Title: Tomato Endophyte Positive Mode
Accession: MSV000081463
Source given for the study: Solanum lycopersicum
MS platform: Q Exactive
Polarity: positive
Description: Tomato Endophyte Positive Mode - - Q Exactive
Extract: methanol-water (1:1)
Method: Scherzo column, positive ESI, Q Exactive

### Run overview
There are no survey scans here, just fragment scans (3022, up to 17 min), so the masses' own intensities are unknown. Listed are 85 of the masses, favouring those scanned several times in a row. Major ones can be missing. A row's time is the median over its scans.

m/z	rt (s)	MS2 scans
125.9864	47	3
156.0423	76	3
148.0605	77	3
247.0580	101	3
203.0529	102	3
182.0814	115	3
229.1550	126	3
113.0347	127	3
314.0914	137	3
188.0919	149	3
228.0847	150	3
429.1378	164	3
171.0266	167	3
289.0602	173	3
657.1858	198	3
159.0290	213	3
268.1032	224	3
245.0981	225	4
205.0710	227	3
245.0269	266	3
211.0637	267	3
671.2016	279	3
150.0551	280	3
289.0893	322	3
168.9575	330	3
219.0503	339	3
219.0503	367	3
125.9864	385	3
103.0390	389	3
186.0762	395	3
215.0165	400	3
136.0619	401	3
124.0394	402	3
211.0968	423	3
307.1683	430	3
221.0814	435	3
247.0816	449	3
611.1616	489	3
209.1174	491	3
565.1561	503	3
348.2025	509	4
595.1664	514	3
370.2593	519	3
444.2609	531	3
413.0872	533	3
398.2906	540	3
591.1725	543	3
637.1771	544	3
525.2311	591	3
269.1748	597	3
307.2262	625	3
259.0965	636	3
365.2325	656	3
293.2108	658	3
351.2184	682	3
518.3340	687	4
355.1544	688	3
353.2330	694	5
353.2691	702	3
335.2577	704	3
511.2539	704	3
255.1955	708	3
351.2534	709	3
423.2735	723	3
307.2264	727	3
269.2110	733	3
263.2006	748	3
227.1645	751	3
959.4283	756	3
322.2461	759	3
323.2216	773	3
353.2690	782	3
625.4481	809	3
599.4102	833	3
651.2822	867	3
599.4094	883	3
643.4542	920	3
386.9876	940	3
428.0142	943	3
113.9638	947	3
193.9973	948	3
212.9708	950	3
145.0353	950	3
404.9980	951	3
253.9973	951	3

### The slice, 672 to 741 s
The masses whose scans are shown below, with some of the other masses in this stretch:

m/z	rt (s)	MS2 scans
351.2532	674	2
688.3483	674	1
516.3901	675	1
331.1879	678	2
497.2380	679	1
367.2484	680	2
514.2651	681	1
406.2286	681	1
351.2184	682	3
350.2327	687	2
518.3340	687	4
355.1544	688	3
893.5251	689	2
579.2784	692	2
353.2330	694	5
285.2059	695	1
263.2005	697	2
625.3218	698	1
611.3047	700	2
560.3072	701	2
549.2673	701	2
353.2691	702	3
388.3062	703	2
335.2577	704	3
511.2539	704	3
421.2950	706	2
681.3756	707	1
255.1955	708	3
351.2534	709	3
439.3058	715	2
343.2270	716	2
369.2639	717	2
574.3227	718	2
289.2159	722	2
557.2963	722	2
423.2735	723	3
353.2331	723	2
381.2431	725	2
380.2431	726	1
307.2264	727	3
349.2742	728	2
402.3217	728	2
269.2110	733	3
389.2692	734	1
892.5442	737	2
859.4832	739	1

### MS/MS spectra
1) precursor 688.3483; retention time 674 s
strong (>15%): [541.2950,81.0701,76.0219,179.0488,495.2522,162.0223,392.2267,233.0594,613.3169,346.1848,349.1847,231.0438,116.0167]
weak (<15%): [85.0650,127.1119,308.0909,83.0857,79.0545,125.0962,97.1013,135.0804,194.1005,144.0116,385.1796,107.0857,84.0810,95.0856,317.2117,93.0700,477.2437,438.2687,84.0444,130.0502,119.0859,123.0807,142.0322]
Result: Ion C32H54N3O11S+, likely [M+H]+ of C32H53N3O11S; structure open. Confidence 0.78. Class: Carboxylic acids and derivatives.
Peak formulas, by exact mass: m/z 613.3169 C30H49N2O9S+ (loss of C2H5NO2) | m/z 541.2950 C27H45N2O7S+ | m/z 495.2522 C25H39N2O6S+ | m/z 385.1796 C18H29N2O5S+ | m/z 346.1848 C20H28NO2S+ | m/z 317.2117 C20H29O3+ | m/z 194.1005 C11H16NS+ | m/z 162.0223 C5H8NO3S+ | m/z 144.0116 C5H6NO2S+ | m/z 142.0322 C6H8NOS+ | m/z 135.0804 C9H11O+ | m/z 130.0502 C5H8NO3+ | m/z 127.1119 C8H15O+ | m/z 125.0962 C8H13O+ | m/z 123.0807 C8H11O+ | m/z 119.0859 C9H11+ | m/z 116.0167 C4H6NOS+ | m/z 107.0857 C8H11+ | m/z 97.1013 C7H13+ | m/z 95.0856 C7H11+ | m/z 93.0700 C7H9+ | m/z 85.0650 C5H9O+ | m/z 84.0810 C5H10N+ | m/z 84.0444 C4H6NO+ | m/z 83.0857 C6H11+ | m/z 81.0701 C6H9+ | m/z 79.0545 C6H7+ | m/z 76.0219 C2H6NS+

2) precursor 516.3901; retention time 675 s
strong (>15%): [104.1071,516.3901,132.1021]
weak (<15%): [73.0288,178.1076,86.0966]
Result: Tentatively LDGCC 18:1, CCCCCCCCC=CCCCCCCCC(=O)OCC(O)COC(OCC[N+](C)(C)C)C(=O)[O-] or a related isomer (C28H53NO7, [M+H]+). Confidence 0.63.
Peak formulas, by exact mass: m/z 516.3901 C28H54NO7+ precursor | m/z 178.1076 C7H16NO4+ | m/z 132.1021 C6H14NO2+ | m/z 104.1071 C5H14NO+ | m/z 86.0966 C5H12N+ | m/z 73.0288 C3H5O2+

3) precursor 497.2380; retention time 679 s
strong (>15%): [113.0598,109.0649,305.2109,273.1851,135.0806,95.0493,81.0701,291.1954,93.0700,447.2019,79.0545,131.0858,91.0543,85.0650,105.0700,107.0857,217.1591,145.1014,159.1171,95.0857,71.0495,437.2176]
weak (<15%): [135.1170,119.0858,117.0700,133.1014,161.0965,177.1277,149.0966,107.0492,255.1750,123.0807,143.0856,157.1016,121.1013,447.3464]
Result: Ion formula C25H37O10+; adduct and structure open. Confidence 0.99.
Peak formulas, by exact mass: m/z 447.2019 C24H31O8+ | m/z 437.2176 C23H33O8+ (loss of C2H4O2) | m/z 305.2109 C19H29O3+ | m/z 291.1954 C18H27O3+ | m/z 273.1851 C18H25O2+ | m/z 255.1750 C18H23O+ | m/z 217.1591 C15H21O+ | m/z 177.1277 C12H17O+ | m/z 161.0965 C11H13O+ | m/z 159.1171 C12H15+ | m/z 157.1016 C12H13+ | m/z 149.0966 C10H13O+ | m/z 145.1014 C11H13+ | m/z 143.0856 C11H11+ | m/z 135.1170 C10H15+ | m/z 135.0806 C9H11O+ | m/z 133.1014 C10H13+ | m/z 131.0858 C10H11+ | m/z 123.0807 C8H11O+ | m/z 121.1013 C9H13+ | m/z 119.0858 C9H11+ | m/z 117.0700 C9H9+ | m/z 113.0598 C6H9O2+ | m/z 109.0649 C7H9O+ | m/z 107.0857 C8H11+ | m/z 107.0492 C7H7O+ | m/z 105.0700 C8H9+ | m/z 95.0857 C7H11+ | m/z 95.0493 C6H7O+ | m/z 93.0700 C7H9+ | m/z 91.0543 C7H7+ | m/z 85.0650 C5H9O+ | m/z 81.0701 C6H9+ | m/z 79.0545 C6H7+ | m/z 71.0495 C4H7O+

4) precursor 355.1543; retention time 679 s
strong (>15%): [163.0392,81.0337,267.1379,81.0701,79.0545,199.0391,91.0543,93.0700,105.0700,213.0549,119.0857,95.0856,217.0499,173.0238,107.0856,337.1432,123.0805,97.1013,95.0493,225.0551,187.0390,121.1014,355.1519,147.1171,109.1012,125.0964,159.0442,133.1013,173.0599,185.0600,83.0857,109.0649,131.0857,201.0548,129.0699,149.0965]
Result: Ion formula probably C21H23O5+. Confidence 0.63.
Peak formulas, by exact mass: m/z 355.1519 C21H23O5+ precursor | m/z 337.1432 C21H21O4+ (loss of H2O) | m/z 267.1379 C18H19O2+ (loss of C3H4O3) | m/z 225.0551 C14H9O3+ | m/z 217.0499 C12H9O4+ | m/z 213.0549 C13H9O3+ | m/z 201.0548 C12H9O3+ | m/z 199.0391 C12H7O3+ | m/z 187.0390 C11H7O3+ | m/z 185.0600 C12H9O2+ | m/z 173.0599 C11H9O2+ | m/z 163.0392 C9H7O3+ | m/z 159.0442 C10H7O2+ | m/z 149.0965 C10H13O+ | m/z 147.1171 C11H15+ | m/z 133.1013 C10H13+ | m/z 131.0857 C10H11+ | m/z 129.0699 C10H9+ | m/z 125.0964 C8H13O+ | m/z 123.0805 C8H11O+ | m/z 121.1014 C9H13+ | m/z 119.0857 C9H11+ | m/z 109.1012 C8H13+ | m/z 109.0649 C7H9O+ | m/z 107.0856 C8H11+ | m/z 105.0700 C8H9+ | m/z 97.1013 C7H13+ | m/z 95.0856 C7H11+ | m/z 95.0493 C6H7O+ | m/z 93.0700 C7H9+ | m/z 91.0543 C7H7+ | m/z 83.0857 C6H11+ | m/z 81.0701 C6H9+ | m/z 81.0337 C5H5O+ | m/z 79.0545 C6H7+

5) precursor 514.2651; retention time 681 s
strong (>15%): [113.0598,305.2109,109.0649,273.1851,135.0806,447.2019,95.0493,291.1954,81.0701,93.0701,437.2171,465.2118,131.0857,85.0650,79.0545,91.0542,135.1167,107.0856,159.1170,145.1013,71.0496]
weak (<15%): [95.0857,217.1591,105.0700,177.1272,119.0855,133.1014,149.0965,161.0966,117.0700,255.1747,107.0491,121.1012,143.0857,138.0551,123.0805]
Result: Ion C25H40NO10+, likely [M+NH4]+ of C25H36O10; structure open. Confidence 0.99.
Peak formulas, by exact mass: m/z 465.2118 C24H33O9+ | m/z 447.2019 C24H31O8+ | m/z 437.2171 C23H33O8+ (loss of C2H7NO2) | m/z 305.2109 C19H29O3+ | m/z 291.1954 C18H27O3+ | m/z 273.1851 C18H25O2+ | m/z 255.1747 C18H23O+ | m/z 217.1591 C15H21O+ | m/z 177.1272 C12H17O+ | m/z 161.0966 C11H13O+ | m/z 159.1170 C12H15+ | m/z 149.0965 C10H13O+ | m/z 145.1013 C11H13+ | m/z 143.0857 C11H11+ | m/z 135.1167 C10H15+ | m/z 135.0806 C9H11O+ | m/z 133.1014 C10H13+ | m/z 131.0857 C10H11+ | m/z 123.0805 C8H11O+ | m/z 121.1012 C9H13+ | m/z 119.0855 C9H11+ | m/z 117.0700 C9H9+ | m/z 113.0598 C6H9O2+ | m/z 109.0649 C7H9O+ | m/z 107.0856 C8H11+ | m/z 107.0491 C7H7O+ | m/z 105.0700 C8H9+ | m/z 95.0857 C7H11+ | m/z 95.0493 C6H7O+ | m/z 93.0701 C7H9+ | m/z 91.0542 C7H7+ | m/z 85.0650 C5H9O+ | m/z 81.0701 C6H9+ | m/z 79.0545 C6H7+ | m/z 71.0496 C4H7O+

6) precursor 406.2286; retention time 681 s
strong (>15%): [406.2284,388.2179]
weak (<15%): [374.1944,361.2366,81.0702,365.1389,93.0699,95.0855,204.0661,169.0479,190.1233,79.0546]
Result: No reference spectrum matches. No confident formula. Precursor loses H2O to 388.2179. By mass alone: 81.0702 C6H9+.

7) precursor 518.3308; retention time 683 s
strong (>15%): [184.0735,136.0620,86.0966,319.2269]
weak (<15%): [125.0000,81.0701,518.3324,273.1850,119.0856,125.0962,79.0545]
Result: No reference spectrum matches. No confident formula. By mass alone: 136.0620 C5H6N5+, 86.0966 C5H12N+, 81.0701 C6H9+.

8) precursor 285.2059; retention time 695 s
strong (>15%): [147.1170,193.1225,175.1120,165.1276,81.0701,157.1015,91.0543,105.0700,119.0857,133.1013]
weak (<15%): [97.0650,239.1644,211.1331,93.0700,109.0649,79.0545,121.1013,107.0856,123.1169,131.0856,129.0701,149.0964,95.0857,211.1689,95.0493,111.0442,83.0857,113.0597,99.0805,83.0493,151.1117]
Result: Ion C16H29O4+, likely [M+H]+ of C16H28O4; structure open. Confidence 0.80.
Ranked candidates for C16H28O4 [M+H]+: CCOC(=O)C=CCCCCCCCCC(=O)OCC (in silico) 0.15 | diethyl 6-methylideneundecanedioate, C=C(CCCCC(=O)OCC)CCCCC(=O)OCC 0.08 | something else 0.77
Peak formulas, by exact mass: m/z 239.1644 C14H23O3+ (loss of C2H6O) | m/z 211.1689 C13H23O2+ (loss of C3H6O2) | m/z 211.1331 C12H19O3+ (loss of C4H10O) | m/z 165.1276 C11H17O+ | m/z 149.0964 C10H13O+ | m/z 147.1170 C11H15+ | m/z 133.1013 C10H13+ | m/z 131.0856 C10H11+ | m/z 129.0701 C10H9+ | m/z 123.1169 C9H15+ | m/z 121.1013 C9H13+ | m/z 119.0857 C9H11+ | m/z 111.0442 C6H7O2+ | m/z 109.0649 C7H9O+ | m/z 107.0856 C8H11+ | m/z 105.0700 C8H9+ | m/z 97.0650 C6H9O+ | m/z 95.0857 C7H11+ | m/z 95.0493 C6H7O+ | m/z 93.0700 C7H9+ | m/z 91.0543 C7H7+ | m/z 81.0701 C6H9+ | m/z 79.0545 C6H7+

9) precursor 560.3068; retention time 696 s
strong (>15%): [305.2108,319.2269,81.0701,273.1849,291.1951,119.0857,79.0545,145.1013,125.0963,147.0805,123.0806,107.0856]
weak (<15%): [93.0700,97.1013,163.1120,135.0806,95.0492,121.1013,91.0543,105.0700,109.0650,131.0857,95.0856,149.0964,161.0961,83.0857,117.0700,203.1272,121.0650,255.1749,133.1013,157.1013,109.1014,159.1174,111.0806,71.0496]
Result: Ion C27H46NO11+, likely [M+NH4]+ of C27H42O11; structure open. Confidence 0.78.
Peak formulas, by exact mass: m/z 319.2269 C20H31O3+ | m/z 305.2108 C19H29O3+ | m/z 291.1951 C18H27O3+ | m/z 273.1849 C18H25O2+ | m/z 255.1749 C18H23O+ | m/z 203.1272 C10H19O4+ | m/z 163.1120 C11H15O+ | m/z 161.0961 C11H13O+ | m/z 159.1174 C12H15+ | m/z 157.1013 C12H13+ | m/z 149.0964 C10H13O+ | m/z 147.0805 C10H11O+ | m/z 145.1013 C11H13+ | m/z 135.0806 C9H11O+ | m/z 133.1013 C10H13+ | m/z 131.0857 C10H11+ | m/z 125.0963 C8H13O+ | m/z 123.0806 C8H11O+ | m/z 121.1013 C9H13+ | m/z 121.0650 C8H9O+ | m/z 119.0857 C9H11+ | m/z 117.0700 C9H9+ | m/z 111.0806 C7H11O+ | m/z 109.1014 C8H13+ | m/z 109.0650 C7H9O+ | m/z 107.0856 C8H11+ | m/z 105.0700 C8H9+ | m/z 97.1013 C7H13+ | m/z 95.0856 C7H11+ | m/z 95.0492 C6H7O+ | m/z 93.0700 C7H9+ | m/z 91.0543 C7H7+ | m/z 83.0857 C6H11+ | m/z 81.0701 C6H9+ | m/z 79.0545 C6H7+ | m/z 71.0496 C4H7O+

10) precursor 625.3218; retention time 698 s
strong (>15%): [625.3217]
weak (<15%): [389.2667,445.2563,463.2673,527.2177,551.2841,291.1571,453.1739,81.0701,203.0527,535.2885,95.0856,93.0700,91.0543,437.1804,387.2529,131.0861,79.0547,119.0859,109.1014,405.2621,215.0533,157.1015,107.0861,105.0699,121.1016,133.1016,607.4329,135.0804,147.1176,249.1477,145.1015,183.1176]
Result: Ion C30H50NaO12+, likely [M+Na]+ of C30H50O12; structure open. A better scan would help confirm this. Confidence 0.81.
Ranked candidates for C30H50O12 [M+Na]+: CCC=CCC=CCC=CCCCCCCCC(=O)OCC1(OC2OC(CO)C(O)C(O)C2O)OC(CO)C(O)C1O 0.10 | CCC=CCC=CCC=CCCCCCCCC(=O)OCC1OC(CO)(OC2OC(CO)C(O)C(O)C2O)C(O)C1O 0.07 | CCC=CCC=CCC=CCCCCCCCC(=O)OC1C(OC2OC(CO)C(O)C(O)C2O)OC(CO)C(O)C1O 0.05 | CCC=CCC=CCC=CCCCCCCCC(=O)OCC1OC(OC2(CO)OC(CO)C(O)C2O)C(O)C(O)C1O 0.04 | something else 0.74
Peak formulas, by exact mass: m/z 625.3217 C30H50NaO12+ precursor | m/z 463.2673 C24H40NaO7+ | m/z 453.1739 C20H30NaO10+ | m/z 445.2563 C24H38NaO6+ | m/z 437.1804 C20H30NaO9+ | m/z 405.2621 C22H38NaO5+ | m/z 389.2667 C22H38NaO4+ | m/z 291.1571 C15H24NaO4+ | m/z 249.1477 C15H21O3+ | m/z 215.0533 C7H12NaO6+ | m/z 203.0527 C6H12NaO6+ | m/z 183.1176 C14H15+ | m/z 157.1015 C12H13+ | m/z 147.1176 C11H15+ | m/z 145.1015 C11H13+ | m/z 135.0804 C9H11O+ | m/z 133.1016 C10H13+ | m/z 131.0861 C10H11+ | m/z 121.1016 C9H13+ | m/z 119.0859 C9H11+ | m/z 109.1014 C8H13+ | m/z 107.0861 C8H11+ | m/z 105.0699 C8H9+ | m/z 95.0856 C7H11+ | m/z 93.0700 C7H9+ | m/z 91.0543 C7H7+ | m/z 81.0701 C6H9+ | m/z 79.0547 C6H7+

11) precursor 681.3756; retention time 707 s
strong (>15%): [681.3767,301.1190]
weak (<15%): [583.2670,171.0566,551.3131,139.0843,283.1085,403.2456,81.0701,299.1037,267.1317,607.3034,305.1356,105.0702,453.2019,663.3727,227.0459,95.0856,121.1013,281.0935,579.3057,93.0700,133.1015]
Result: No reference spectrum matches. No confident formula. By mass alone: 105.0702 C8H9+, 81.0701 C6H9+.

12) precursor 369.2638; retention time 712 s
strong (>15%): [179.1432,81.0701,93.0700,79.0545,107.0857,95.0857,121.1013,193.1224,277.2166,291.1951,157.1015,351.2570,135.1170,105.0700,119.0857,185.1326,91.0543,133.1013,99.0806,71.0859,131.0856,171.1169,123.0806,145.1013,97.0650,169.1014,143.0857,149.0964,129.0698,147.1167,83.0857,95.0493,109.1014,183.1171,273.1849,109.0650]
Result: Ion C21H37O5+, likely [M+H]+ of C21H36O5; structure open. A better scan would help confirm this. Confidence 0.79.
Peak formulas, by exact mass: m/z 291.1951 C18H27O3+ | m/z 277.2166 C18H29O2+ (loss of C3H8O3) | m/z 273.1849 C18H25O2+ | m/z 193.1224 C12H17O2+ | m/z 185.1326 C14H17+ | m/z 183.1171 C14H15+ | m/z 179.1432 C12H19O+ | m/z 171.1169 C13H15+ | m/z 169.1014 C13H13+ | m/z 157.1015 C12H13+ | m/z 149.0964 C10H13O+ | m/z 147.1167 C11H15+ | m/z 145.1013 C11H13+ | m/z 143.0857 C11H11+ | m/z 135.1170 C10H15+ | m/z 133.1013 C10H13+ | m/z 131.0856 C10H11+ | m/z 129.0698 C10H9+ | m/z 123.0806 C8H11O+ | m/z 121.1013 C9H13+ | m/z 119.0857 C9H11+ | m/z 109.1014 C8H13+ | m/z 109.0650 C7H9O+ | m/z 107.0857 C8H11+ | m/z 105.0700 C8H9+ | m/z 99.0806 C6H11O+ | m/z 97.0650 C6H9O+ | m/z 95.0857 C7H11+ | m/z 95.0493 C6H7O+ | m/z 93.0700 C7H9+ | m/z 91.0543 C7H7+ | m/z 83.0857 C6H11+ | m/z 81.0701 C6H9+ | m/z 79.0545 C6H7+ | m/z 71.0859 C5H11+

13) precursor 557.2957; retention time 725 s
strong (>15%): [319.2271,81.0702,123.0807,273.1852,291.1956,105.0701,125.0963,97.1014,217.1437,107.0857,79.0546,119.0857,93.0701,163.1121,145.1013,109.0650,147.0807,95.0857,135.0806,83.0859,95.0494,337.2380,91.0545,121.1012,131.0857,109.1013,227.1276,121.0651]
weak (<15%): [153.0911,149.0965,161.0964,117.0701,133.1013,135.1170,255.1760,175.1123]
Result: Ion formula C28H45O11+; adduct and structure open. Confidence 0.94.
Peak formulas, by exact mass: m/z 337.2380 C20H33O4+ | m/z 319.2271 C20H31O3+ | m/z 291.1956 C18H27O3+ | m/z 273.1852 C18H25O2+ | m/z 227.1276 C12H19O4+ | m/z 217.1437 C11H21O4+ | m/z 175.1123 C12H15O+ | m/z 163.1121 C11H15O+ | m/z 161.0964 C11H13O+ | m/z 153.0911 C9H13O2+ | m/z 149.0965 C10H13O+ | m/z 147.0807 C10H11O+ | m/z 145.1013 C11H13+ | m/z 135.1170 C10H15+ | m/z 135.0806 C9H11O+ | m/z 133.1013 C10H13+ | m/z 131.0857 C10H11+ | m/z 125.0963 C8H13O+ | m/z 123.0807 C8H11O+ | m/z 121.1012 C9H13+ | m/z 121.0651 C8H9O+ | m/z 119.0857 C9H11+ | m/z 117.0701 C9H9+ | m/z 109.1013 C8H13+ | m/z 109.0650 C7H9O+ | m/z 107.0857 C8H11+ | m/z 105.0701 C8H9+ | m/z 97.1014 C7H13+ | m/z 95.0857 C7H11+ | m/z 95.0494 C6H7O+ | m/z 93.0701 C7H9+ | m/z 91.0545 C7H7+ | m/z 83.0859 C6H11+ | m/z 81.0702 C6H9+ | m/z 79.0546 C6H7+

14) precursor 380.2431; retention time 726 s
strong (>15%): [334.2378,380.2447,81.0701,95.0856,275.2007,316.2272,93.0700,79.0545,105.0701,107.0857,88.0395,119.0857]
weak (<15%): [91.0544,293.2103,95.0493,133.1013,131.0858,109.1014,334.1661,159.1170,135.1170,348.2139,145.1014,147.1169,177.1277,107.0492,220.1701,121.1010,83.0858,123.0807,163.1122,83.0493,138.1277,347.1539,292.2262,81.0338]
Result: Ion formula C21H34NO5+; adduct and structure open. Confidence 1.00.
Peak formulas, by exact mass: m/z 380.2447 C21H34NO5+ precursor | m/z 334.2378 C20H32NO3+ (loss of CH2O2) | m/z 316.2272 C20H30NO2+ (loss of CH2O2 + H2O) | m/z 293.2103 C18H29O3+ (loss of C3H5NO2) | m/z 292.2262 C18H30NO2+ (loss of C3H4O3) | m/z 275.2007 C18H27O2+ | m/z 220.1701 C14H22NO+ | m/z 177.1277 C12H17O+ | m/z 163.1122 C11H15O+ | m/z 159.1170 C12H15+ | m/z 147.1169 C11H15+ | m/z 145.1014 C11H13+ | m/z 138.1277 C9H16N+ | m/z 135.1170 C10H15+ | m/z 133.1013 C10H13+ | m/z 131.0858 C10H11+ | m/z 123.0807 C8H11O+ | m/z 121.1010 C9H13+ | m/z 119.0857 C9H11+ | m/z 109.1014 C8H13+ | m/z 107.0857 C8H11+ | m/z 107.0492 C7H7O+ | m/z 105.0701 C8H9+ | m/z 95.0856 C7H11+ | m/z 95.0493 C6H7O+ | m/z 93.0700 C7H9+ | m/z 91.0544 C7H7+ | m/z 88.0395 C3H6NO2+ | m/z 83.0858 C6H11+ | m/z 83.0493 C5H7O+ | m/z 81.0701 C6H9+ | m/z 81.0338 C5H5O+ | m/z 79.0545 C6H7+

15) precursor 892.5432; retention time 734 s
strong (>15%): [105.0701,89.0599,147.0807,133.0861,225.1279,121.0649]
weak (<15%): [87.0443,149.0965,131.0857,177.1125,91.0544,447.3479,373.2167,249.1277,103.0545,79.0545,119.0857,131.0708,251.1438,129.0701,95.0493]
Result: Ion C48H78NO14+, likely [M+NH4]+ of C48H74O14; structure open. Confidence 0.93.
Peak formulas, by exact mass: m/z 447.3479 C28H47O4+ | m/z 373.2167 C26H29O2+ | m/z 249.1277 C18H17O+ | m/z 225.1279 C16H17O+ | m/z 149.0965 C10H13O+ | m/z 147.0807 C10H11O+ | m/z 131.0857 C10H11+ | m/z 131.0708 C6H11O3+ | m/z 121.0649 C8H9O+ | m/z 119.0857 C9H11+ | m/z 105.0701 C8H9+ | m/z 103.0545 C8H7+ | m/z 91.0544 C7H7+ | m/z 87.0443 C4H7O2+ | m/z 79.0545 C6H7+

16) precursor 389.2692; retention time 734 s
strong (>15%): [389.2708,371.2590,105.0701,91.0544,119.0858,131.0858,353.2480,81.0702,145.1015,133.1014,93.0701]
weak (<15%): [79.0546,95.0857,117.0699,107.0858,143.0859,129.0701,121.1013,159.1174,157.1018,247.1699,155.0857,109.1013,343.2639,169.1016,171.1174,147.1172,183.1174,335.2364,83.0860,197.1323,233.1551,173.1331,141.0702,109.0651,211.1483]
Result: Ion C24H37O4+, likely [M+H-2H2O]+ of C24H40O6; structure open. Confidence 0.83. Class: Steroids and steroid derivatives.
Ranked candidates for C24H40O6 [M+H-2H2O]+: alpha-Phocaecholic acid, CC(CC(O)C(=O)O)C1CCC2C3C(O)CC4CC(O)CCC4(C)C3CC(O)C12C 0.25 | something else 0.75
Peak formulas, by exact mass: m/z 389.2708 C24H37O4+ precursor | m/z 371.2590 C24H35O3+ (loss of H2O) | m/z 353.2480 C24H33O2+ (loss of 2 H2O) | m/z 343.2639 C23H35O2+ (loss of CH2O2) | m/z 335.2364 C24H31O+ (loss of 3 H2O) | m/z 247.1699 C16H23O2+ | m/z 211.1483 C16H19+ | m/z 197.1323 C15H17+ | m/z 183.1174 C14H15+ | m/z 173.1331 C13H17+ | m/z 171.1174 C13H15+ | m/z 169.1016 C13H13+ | m/z 159.1174 C12H15+ | m/z 157.1018 C12H13+ | m/z 155.0857 C12H11+ | m/z 147.1172 C11H15+ | m/z 145.1015 C11H13+ | m/z 143.0859 C11H11+ | m/z 141.0702 C11H9+ | m/z 133.1014 C10H13+ | m/z 131.0858 C10H11+ | m/z 129.0701 C10H9+ | m/z 121.1013 C9H13+ | m/z 119.0858 C9H11+ | m/z 117.0699 C9H9+ | m/z 109.1013 C8H13+ | m/z 109.0651 C7H9O+ | m/z 107.0858 C8H11+ | m/z 105.0701 C8H9+ | m/z 95.0857 C7H11+ | m/z 93.0701 C7H9+ | m/z 91.0544 C7H7+ | m/z 83.0860 C6H11+ | m/z 81.0702 C6H9+ | m/z 79.0546 C6H7+

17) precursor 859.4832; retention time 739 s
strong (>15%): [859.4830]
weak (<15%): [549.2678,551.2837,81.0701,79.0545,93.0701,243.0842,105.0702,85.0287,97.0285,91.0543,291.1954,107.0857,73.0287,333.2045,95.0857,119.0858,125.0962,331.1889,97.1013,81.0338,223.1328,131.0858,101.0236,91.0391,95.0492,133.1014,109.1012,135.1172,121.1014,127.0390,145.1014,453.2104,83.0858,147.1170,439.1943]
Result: Ion formula probably C45H72NaO14+. Confidence 0.65.
Peak formulas, by exact mass: m/z 859.4830 C45H72NaO14+ precursor | m/z 439.1943 C20H32NaO9+ | m/z 333.2045 C18H30NaO4+ | m/z 331.1889 C18H28NaO4+ | m/z 291.1954 C18H27O3+ | m/z 243.0842 C9H16NaO6+ | m/z 223.1328 C13H19O3+ | m/z 147.1170 C11H15+ | m/z 145.1014 C11H13+ | m/z 135.1172 C10H15+ | m/z 133.1014 C10H13+ | m/z 131.0858 C10H11+ | m/z 127.0390 C6H7O3+ | m/z 125.0962 C8H13O+ | m/z 121.1014 C9H13+ | m/z 119.0858 C9H11+ | m/z 109.1012 C8H13+ | m/z 107.0857 C8H11+ | m/z 105.0702 C8H9+ | m/z 101.0236 C4H5O3+ | m/z 97.1013 C7H13+ | m/z 97.0285 C5H5O2+ | m/z 95.0857 C7H11+ | m/z 95.0492 C6H7O+ | m/z 93.0701 C7H9+ | m/z 91.0543 C7H7+ | m/z 91.0391 C3H7O3+ | m/z 85.0287 C4H5O2+ | m/z 83.0858 C6H11+ | m/z 81.0701 C6H9+ | m/z 81.0338 C5H5O+ | m/z 79.0545 C6H7+ | m/z 73.0287 C3H5O2+

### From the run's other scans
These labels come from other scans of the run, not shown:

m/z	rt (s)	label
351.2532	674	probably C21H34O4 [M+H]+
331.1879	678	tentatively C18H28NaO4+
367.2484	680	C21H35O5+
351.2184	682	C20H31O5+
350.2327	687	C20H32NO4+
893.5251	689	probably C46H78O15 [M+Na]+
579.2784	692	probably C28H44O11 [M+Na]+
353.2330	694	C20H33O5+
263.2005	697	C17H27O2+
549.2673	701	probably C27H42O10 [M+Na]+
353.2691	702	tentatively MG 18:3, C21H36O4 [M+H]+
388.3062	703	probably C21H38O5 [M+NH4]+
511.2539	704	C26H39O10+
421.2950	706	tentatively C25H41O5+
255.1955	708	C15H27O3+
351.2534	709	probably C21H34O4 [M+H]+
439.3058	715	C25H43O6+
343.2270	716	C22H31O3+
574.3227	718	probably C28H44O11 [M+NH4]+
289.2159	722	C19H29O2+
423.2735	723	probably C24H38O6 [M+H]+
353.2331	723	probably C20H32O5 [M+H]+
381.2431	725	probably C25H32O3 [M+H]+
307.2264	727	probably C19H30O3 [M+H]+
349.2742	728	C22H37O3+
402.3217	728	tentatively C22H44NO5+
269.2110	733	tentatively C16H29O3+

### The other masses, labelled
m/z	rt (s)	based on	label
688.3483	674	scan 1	probably C32H53N3O11S [M+H]+
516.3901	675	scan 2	tentatively LDGCC 18:1 or an isomer, C28H53NO7 [M+H]+
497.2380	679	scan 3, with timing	probably [M+H]+ of the molecule that gives 514.2651 (C25H36O10)
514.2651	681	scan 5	probably C25H36O10 [M+NH4]+
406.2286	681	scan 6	no label
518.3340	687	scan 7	no label
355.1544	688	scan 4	tentatively C21H23O5+
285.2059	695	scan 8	probably C16H28O4 [M+H]+
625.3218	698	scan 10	probably C30H50O12 [M+Na]+
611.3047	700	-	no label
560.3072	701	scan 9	probably C27H42O11 [M+NH4]+
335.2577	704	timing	probably [M+H-H2O]+ of the molecule that gives 353.2691 (tentatively MG 18:3)
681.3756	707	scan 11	no label
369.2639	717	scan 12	probably C21H36O5 [M+H]+
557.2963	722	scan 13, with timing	probably [M+H]+ of the molecule that gives 574.3227 (C28H44O11)
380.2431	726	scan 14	C21H34NO5+
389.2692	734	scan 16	probably C24H40O6 [M+H-2H2O]+
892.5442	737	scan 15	probably C48H74O14 [M+NH4]+, in a PEG-type series, so probably a contaminant
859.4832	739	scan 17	tentatively C45H72NaO14+

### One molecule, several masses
- At 681 s, 2 masses probably come from one molecule, C25H36O10: 514.2651 [M+NH4]+ and 497.2380 [M+H]+.
- At 702 s, 2 masses probably come from one molecule, tentatively MG 18:3 (C21H36O4): 353.2691 [M+H]+ and 335.2577 [M+H-H2O]+.
- At 718 s, 2 masses probably come from one molecule, C28H44O11: 574.3227 [M+NH4]+ and 557.2963 [M+H]+.